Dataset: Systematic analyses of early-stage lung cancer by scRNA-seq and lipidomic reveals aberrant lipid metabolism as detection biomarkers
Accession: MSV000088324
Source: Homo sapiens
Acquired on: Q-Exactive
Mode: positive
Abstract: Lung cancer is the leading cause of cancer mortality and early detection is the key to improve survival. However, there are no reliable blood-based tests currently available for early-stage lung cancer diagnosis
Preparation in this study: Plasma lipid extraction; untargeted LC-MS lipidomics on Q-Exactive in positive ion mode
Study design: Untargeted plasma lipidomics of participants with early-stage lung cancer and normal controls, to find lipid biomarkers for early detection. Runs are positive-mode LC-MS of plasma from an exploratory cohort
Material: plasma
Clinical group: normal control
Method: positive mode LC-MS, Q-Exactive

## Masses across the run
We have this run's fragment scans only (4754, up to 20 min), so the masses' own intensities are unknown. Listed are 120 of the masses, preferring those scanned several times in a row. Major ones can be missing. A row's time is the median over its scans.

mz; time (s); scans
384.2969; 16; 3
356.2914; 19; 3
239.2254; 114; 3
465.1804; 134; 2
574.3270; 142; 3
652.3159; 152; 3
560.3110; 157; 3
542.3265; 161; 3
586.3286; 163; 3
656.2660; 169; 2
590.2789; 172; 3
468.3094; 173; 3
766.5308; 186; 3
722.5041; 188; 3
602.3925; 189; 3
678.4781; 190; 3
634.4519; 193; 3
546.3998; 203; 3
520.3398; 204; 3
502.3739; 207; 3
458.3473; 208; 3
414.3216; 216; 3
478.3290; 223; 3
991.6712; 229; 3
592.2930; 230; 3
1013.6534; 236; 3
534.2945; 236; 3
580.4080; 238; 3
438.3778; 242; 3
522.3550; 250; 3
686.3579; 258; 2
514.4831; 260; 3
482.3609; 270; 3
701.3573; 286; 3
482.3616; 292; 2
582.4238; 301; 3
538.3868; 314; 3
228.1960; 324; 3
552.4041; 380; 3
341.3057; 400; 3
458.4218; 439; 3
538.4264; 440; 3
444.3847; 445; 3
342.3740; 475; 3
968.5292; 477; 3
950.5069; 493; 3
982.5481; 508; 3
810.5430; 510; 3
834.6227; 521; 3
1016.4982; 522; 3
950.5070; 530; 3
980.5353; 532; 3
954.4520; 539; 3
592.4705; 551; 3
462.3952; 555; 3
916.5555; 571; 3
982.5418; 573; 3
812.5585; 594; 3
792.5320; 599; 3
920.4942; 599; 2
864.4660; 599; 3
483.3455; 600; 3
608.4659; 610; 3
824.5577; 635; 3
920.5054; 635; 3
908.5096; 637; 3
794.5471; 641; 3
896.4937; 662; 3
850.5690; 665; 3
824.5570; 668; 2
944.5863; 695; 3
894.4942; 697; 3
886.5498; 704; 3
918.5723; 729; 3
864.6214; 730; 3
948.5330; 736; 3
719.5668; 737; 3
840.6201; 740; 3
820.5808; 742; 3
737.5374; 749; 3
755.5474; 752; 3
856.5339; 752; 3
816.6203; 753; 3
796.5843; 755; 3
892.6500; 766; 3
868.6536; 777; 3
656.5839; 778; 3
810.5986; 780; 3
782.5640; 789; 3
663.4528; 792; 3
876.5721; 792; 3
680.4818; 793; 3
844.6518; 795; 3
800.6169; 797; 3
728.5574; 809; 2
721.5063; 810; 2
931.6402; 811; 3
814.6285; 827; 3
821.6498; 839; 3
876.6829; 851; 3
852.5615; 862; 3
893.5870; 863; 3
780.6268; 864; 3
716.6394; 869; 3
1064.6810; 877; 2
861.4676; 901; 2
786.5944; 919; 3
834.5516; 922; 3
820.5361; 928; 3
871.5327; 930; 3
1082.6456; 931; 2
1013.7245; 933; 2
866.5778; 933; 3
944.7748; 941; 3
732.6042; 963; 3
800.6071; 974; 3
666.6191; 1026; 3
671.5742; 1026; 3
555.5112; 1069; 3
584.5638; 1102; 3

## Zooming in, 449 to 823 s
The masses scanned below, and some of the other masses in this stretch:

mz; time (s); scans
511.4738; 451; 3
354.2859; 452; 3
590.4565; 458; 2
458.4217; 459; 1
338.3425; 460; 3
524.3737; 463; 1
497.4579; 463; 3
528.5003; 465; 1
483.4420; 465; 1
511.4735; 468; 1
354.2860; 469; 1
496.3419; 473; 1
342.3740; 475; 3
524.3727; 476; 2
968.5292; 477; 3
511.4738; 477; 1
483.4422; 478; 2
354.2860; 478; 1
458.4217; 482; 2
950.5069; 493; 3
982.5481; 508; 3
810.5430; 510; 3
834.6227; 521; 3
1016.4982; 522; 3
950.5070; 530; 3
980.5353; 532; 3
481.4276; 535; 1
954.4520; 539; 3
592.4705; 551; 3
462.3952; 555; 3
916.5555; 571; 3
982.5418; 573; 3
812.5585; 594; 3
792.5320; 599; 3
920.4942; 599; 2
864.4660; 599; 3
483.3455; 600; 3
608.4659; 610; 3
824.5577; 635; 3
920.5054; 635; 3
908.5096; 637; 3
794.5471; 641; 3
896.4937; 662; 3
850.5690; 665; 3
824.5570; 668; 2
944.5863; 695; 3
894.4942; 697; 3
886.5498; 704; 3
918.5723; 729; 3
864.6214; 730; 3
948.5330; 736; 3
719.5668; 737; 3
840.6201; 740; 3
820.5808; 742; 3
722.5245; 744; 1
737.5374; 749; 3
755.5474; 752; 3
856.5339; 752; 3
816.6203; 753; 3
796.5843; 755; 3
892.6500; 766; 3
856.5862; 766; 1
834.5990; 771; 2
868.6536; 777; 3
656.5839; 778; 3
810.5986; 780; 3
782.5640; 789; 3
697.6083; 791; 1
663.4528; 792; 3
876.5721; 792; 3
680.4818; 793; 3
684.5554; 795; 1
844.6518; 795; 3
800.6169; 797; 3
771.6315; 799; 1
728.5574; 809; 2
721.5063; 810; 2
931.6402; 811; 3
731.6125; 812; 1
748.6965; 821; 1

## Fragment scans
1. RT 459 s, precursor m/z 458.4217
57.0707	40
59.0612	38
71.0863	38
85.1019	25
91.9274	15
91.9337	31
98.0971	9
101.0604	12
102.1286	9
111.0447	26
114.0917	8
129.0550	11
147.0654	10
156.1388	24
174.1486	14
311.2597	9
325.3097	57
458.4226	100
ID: The ion is C27H56NO4+.
Structure candidates for C27H55NO4 [M+H]+, most likely first: CCCCCCCCCCCCCCCCCC(=O)OC(C)CN(CC(C)O)CC(C)O (in silico) 0.12; something else 0.88

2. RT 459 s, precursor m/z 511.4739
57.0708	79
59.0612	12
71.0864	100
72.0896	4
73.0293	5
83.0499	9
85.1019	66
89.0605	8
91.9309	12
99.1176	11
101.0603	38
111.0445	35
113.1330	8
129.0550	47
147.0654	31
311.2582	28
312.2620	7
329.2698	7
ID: The ion is C32H63O4+. Class: Fatty Acyls.

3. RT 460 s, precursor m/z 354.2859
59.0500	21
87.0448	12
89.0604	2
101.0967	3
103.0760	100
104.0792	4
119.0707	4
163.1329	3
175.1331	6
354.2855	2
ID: Ion C17H40NO6+, likely [M+NH4]+ of C17H36O6; structure open. Class: Organooxygen compounds.
Structure candidates for C17H36O6 [M+NH4]+, most likely first: CCCCOCCOCCOCOCCOCCOCCCC 0.42; something else 0.58

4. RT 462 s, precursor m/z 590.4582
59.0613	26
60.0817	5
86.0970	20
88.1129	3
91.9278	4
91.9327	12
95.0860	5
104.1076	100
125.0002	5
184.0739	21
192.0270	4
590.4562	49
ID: The ion is C32H65NO6P+. Class: Glycerophospholipids.

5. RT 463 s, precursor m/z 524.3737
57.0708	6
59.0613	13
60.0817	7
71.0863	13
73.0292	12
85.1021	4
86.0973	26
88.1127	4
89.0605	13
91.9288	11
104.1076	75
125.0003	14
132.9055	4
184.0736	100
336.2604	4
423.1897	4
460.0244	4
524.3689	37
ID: Lipid: LPC 18:0 (C26H54NO7P, [M+H]+).

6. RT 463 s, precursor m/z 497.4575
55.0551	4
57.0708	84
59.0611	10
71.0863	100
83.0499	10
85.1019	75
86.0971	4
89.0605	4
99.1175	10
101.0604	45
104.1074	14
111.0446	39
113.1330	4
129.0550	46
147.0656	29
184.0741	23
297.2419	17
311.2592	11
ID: The ion is C31H61O4+.

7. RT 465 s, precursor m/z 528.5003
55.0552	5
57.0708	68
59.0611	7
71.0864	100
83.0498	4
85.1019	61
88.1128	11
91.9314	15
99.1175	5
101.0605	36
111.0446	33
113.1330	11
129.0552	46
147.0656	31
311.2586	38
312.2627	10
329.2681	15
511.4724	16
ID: The ion is C32H66NO4+.

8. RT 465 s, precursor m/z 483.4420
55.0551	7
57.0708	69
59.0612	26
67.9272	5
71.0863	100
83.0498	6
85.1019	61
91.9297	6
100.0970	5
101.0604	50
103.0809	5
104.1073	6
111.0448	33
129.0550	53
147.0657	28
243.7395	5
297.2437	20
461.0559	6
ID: Ion C30H59O4+, likely [M+H]+ of C30H58O4; structure open.
Structure candidates for C30H58O4 [M+H]+, most likely first: bis(10-methylundecyl) hexanedioate, CC(C)CCCCCCCCCOC(=O)CCCCC(=O)OCCCCCCCCCC(C)C 0.24; didodecyl hexanedioate, CCCCCCCCCCCCOC(=O)CCCCC(=O)OCCCCCCCCCCCC 0.09; bis(2-ethyldecyl) hexanedioate, CCCCCCCCC(CC)COC(=O)CCCCC(=O)OCC(CC)CCCCCCCC 0.05; bis(2-butyloctyl) hexanedioate, CCCCCCC(CCCC)COC(=O)CCCCC(=O)OCC(CCCC)CCCCCC 0.04; something else 0.58

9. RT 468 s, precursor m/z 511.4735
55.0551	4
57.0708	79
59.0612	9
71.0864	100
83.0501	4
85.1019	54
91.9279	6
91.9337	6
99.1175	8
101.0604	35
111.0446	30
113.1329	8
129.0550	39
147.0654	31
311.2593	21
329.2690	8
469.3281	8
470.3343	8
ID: The ion is C32H63O4+.

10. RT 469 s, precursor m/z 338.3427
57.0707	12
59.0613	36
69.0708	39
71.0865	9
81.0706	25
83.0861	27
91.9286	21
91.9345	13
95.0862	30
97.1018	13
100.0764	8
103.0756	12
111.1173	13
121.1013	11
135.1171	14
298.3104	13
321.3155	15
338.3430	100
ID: Ion C22H44NO+, likely [M+H]+ of C22H43NO; structure open.

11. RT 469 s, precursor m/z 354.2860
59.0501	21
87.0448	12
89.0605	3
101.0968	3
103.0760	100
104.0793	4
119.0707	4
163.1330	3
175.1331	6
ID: Ion C17H40NO6+, likely [M+NH4]+ of C17H36O6; structure open.
Structure candidates for C17H36O6 [M+NH4]+, most likely first: CCCCOCCOCCOCOCCOCCOCCCC 0.42; something else 0.58

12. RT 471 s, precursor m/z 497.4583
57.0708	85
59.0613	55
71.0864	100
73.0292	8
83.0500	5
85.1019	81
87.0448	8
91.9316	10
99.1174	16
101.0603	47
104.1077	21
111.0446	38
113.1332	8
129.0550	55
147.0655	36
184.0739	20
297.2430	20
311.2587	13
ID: The ion is C31H61O4+.

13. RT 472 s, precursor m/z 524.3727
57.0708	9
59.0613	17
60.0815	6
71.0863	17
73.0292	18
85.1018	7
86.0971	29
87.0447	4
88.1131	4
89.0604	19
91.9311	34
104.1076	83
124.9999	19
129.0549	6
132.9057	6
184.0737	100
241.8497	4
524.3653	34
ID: LPC 18:0, C26H54NO7P, [M+H]+; lysophosphatidylcholine by its class-specific fragments.

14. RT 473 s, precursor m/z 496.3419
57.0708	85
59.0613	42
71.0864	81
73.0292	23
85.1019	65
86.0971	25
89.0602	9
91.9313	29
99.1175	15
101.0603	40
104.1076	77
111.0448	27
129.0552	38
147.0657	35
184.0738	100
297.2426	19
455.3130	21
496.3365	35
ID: [M+H]+ of LPC 16:0, C24H50NO7P (rule-based lipid annotation).

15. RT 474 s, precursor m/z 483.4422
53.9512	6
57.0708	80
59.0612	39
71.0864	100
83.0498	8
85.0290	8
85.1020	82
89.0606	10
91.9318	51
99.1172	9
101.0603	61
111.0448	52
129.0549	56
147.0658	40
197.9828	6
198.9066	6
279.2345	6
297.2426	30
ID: Ion C30H59O4+, likely [M+H]+ of C30H58O4; structure open.
Structure candidates for C30H58O4 [M+H]+, most likely first: bis(10-methylundecyl) hexanedioate, CC(C)CCCCCCCCCOC(=O)CCCCC(=O)OCCCCCCCCCC(C)C 0.24; didodecyl hexanedioate, CCCCCCCCCCCCOC(=O)CCCCC(=O)OCCCCCCCCCCCC 0.09; bis(2-ethyldecyl) hexanedioate, CCCCCCCCC(CC)COC(=O)CCCCC(=O)OCC(CC)CCCCCCCC 0.05; bis(2-butyloctyl) hexanedioate, CCCCCCC(CCCC)COC(=O)CCCCC(=O)OCC(CCCC)CCCCCC 0.04; something else 0.58

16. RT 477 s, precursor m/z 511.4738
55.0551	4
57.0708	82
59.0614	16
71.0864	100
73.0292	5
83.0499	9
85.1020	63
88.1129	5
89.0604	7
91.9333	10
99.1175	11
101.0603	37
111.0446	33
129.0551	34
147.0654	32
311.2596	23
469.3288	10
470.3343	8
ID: The ion is C32H63O4+.

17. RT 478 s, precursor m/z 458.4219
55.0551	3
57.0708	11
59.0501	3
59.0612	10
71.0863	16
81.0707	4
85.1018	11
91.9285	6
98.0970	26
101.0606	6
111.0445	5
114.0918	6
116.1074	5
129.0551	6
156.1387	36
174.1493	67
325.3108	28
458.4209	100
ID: The ion is C27H56NO4+.
Structure candidates for C27H55NO4 [M+H]+, most likely first: CCCCCCCCCCCCCCCCCC(=O)OC(C)CN(CC(C)O)CC(C)O (in silico) 0.12; something else 0.88

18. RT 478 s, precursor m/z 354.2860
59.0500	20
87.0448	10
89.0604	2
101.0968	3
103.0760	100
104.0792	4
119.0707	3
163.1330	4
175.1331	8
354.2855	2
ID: Ion C17H40NO6+, likely [M+NH4]+ of C17H36O6; structure open.
Structure candidates for C17H36O6 [M+NH4]+, most likely first: CCCCOCCOCCOCOCCOCCOCCCC 0.42; something else 0.58

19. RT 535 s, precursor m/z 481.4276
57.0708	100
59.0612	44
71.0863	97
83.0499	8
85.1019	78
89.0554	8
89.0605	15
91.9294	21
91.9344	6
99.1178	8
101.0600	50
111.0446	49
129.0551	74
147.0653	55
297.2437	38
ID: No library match. Ranked ion formulas (unconfirmed): C30H57O4+, score 0.61. If right, neutral C30H56O4, [M+H]+. Fragments with one fitting formula: 89.0605 C4H9O2+, 85.1019 C6H13+, 71.0863 C5H11+, 57.0708 C4H9+. Often a marker: 89.0605 (polyethylene glycol unit); isomers are possible.

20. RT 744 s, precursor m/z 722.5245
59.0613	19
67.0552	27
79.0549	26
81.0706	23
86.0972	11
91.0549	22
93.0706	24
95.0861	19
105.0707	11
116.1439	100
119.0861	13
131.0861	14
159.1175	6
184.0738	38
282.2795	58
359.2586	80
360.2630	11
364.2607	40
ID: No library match. Formula: undetermined. Fragments with one fitting formula: 116.1439 C7H18N+, 93.0706 C7H9+, 81.0706 C6H9+, 79.0549 C6H7+, 67.0552 C5H7+.

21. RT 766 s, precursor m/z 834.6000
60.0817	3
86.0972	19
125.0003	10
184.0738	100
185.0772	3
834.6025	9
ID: phosphatidylcholine; PC 40:6; C48H84NO8P; [M+H]+. Only the total of carbons and double bonds is known.

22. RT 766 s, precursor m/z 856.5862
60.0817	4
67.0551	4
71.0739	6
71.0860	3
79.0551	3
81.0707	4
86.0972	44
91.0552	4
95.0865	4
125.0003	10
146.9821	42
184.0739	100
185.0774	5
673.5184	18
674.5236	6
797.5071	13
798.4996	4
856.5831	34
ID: Comes out with scan 21, and the two masses fit one molecule, C48H84NO8P, as [M+H]+ there and [M+Na]+ here. So this ion is probably C48H84NNaO8P+.

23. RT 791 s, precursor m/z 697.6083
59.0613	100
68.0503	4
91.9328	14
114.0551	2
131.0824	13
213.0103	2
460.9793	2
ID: The ion is C41H81N2O6+. Another ion of the same compound would help confirm this.

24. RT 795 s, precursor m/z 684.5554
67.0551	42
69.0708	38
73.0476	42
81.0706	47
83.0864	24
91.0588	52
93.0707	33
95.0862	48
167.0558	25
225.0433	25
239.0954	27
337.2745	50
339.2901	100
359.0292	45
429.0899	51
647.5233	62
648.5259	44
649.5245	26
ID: The ion is C43H74NO5+.

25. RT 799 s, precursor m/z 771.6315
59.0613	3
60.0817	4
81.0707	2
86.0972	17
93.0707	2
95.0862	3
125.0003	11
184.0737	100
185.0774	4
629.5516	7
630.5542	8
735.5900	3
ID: [M+H]+ of SM 39:2;O2, C44H87N2O6P.

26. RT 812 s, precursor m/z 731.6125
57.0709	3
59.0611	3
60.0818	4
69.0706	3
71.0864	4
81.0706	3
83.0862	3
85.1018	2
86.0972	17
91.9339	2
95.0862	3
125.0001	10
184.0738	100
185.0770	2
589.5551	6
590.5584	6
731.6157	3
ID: The ion is C41H84N2O6P+.

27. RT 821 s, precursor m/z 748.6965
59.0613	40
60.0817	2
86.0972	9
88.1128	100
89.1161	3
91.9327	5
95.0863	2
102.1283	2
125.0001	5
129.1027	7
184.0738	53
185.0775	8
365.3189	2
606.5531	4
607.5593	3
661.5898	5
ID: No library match. Formula: undetermined. Fragments with one fitting formula: 88.1128 C5H14N+, 86.0972 C5H12N+, 59.0613 C2H7N2+.

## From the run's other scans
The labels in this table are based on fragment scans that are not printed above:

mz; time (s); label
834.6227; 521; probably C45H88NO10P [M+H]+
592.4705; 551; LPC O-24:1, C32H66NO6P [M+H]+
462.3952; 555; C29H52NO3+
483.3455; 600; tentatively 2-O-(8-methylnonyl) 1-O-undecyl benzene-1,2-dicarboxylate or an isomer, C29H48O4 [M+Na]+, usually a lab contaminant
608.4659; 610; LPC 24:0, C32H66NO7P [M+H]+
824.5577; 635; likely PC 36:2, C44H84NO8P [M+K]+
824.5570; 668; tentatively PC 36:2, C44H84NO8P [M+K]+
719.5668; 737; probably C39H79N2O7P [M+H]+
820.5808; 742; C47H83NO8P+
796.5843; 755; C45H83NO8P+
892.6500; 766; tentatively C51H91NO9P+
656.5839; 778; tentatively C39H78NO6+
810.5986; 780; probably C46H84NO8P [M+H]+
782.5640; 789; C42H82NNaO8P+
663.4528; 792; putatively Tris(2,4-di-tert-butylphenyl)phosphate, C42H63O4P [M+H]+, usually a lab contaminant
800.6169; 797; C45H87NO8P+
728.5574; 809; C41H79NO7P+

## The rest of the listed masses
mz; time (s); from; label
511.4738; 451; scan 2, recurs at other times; C32H63O4+ (perhaps background, or a peak's tail)
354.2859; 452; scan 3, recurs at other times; probably C17H36O6 [M+NH4]+ (perhaps background, or a peak's tail)
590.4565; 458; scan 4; C32H65NO6P+
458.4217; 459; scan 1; C27H56NO4+
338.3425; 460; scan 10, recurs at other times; probably C22H43NO [M+H]+ (perhaps background, or a peak's tail)
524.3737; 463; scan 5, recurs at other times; LPC 18:0, C26H54NO7P [M+H]+ (perhaps background, or a peak's tail)
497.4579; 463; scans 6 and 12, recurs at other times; C31H61O4+ (perhaps background, or a peak's tail)
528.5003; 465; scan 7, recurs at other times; C32H66NO4+ (perhaps background, or a peak's tail)
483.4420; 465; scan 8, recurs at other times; probably C30H58O4 [M+H]+ (perhaps background, or a peak's tail)
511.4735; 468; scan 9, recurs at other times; C32H63O4+ (perhaps background, or a peak's tail)
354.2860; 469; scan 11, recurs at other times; probably C17H36O6 [M+NH4]+ (perhaps background, or a peak's tail)
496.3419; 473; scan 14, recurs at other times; LPC 16:0, C24H50NO7P [M+H]+ (perhaps background, or a peak's tail)
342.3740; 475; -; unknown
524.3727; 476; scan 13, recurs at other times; LPC 18:0, C26H54NO7P [M+H]+ (perhaps background, or a peak's tail)
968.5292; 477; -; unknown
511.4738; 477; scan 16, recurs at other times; C32H63O4+ (perhaps background, or a peak's tail)
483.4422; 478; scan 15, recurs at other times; probably C30H58O4 [M+H]+ (perhaps background, or a peak's tail)
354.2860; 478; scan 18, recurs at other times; probably C17H36O6 [M+NH4]+ (perhaps background, or a peak's tail)
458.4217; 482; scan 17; C27H56NO4+
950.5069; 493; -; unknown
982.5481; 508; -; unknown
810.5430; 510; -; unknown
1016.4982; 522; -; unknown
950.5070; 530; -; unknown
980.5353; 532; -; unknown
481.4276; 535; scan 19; unknown
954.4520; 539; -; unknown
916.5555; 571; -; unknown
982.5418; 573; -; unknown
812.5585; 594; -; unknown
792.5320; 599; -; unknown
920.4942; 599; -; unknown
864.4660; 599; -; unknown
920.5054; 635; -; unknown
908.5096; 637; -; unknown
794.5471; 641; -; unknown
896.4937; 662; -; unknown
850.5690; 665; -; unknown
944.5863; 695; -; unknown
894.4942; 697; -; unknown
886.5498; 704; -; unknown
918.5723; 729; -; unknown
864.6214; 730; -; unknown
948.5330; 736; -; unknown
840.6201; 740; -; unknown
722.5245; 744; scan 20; unknown
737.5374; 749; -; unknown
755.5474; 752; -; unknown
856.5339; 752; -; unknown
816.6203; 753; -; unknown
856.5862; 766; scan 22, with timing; probably [M+Na]+ of the molecule that gives 834.5990 (PC 40:6)
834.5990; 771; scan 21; PC 40:6, C48H84NO8P [M+H]+
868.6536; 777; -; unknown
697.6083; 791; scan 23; probably C41H81N2O6+
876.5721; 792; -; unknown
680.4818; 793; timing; probably [M+NH4]+ of the molecule that gives 663.4528 (putatively Tris(2,4-di-tert-butylphenyl)phosphate), usually a lab contaminant
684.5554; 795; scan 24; C43H74NO5+
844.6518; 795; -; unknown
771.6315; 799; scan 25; SM 39:2;O2, C44H87N2O6P [M+H]+
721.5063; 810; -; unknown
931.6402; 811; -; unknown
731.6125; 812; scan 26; C41H84N2O6P+
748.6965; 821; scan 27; unknown

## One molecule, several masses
- At 771 s, 2 masses probably come from one molecule, PC 40:6 (C48H84NO8P): 834.5990 [M+H]+ and 856.5862 [M+Na]+.
- At 792 s, 2 masses probably come from one molecule, putatively Tris(2,4-di-tert-butylphenyl)phosphate (C42H63O4P), usually a lab contaminant: 663.4528 [M+H]+ and 680.4818 [M+NH4]+.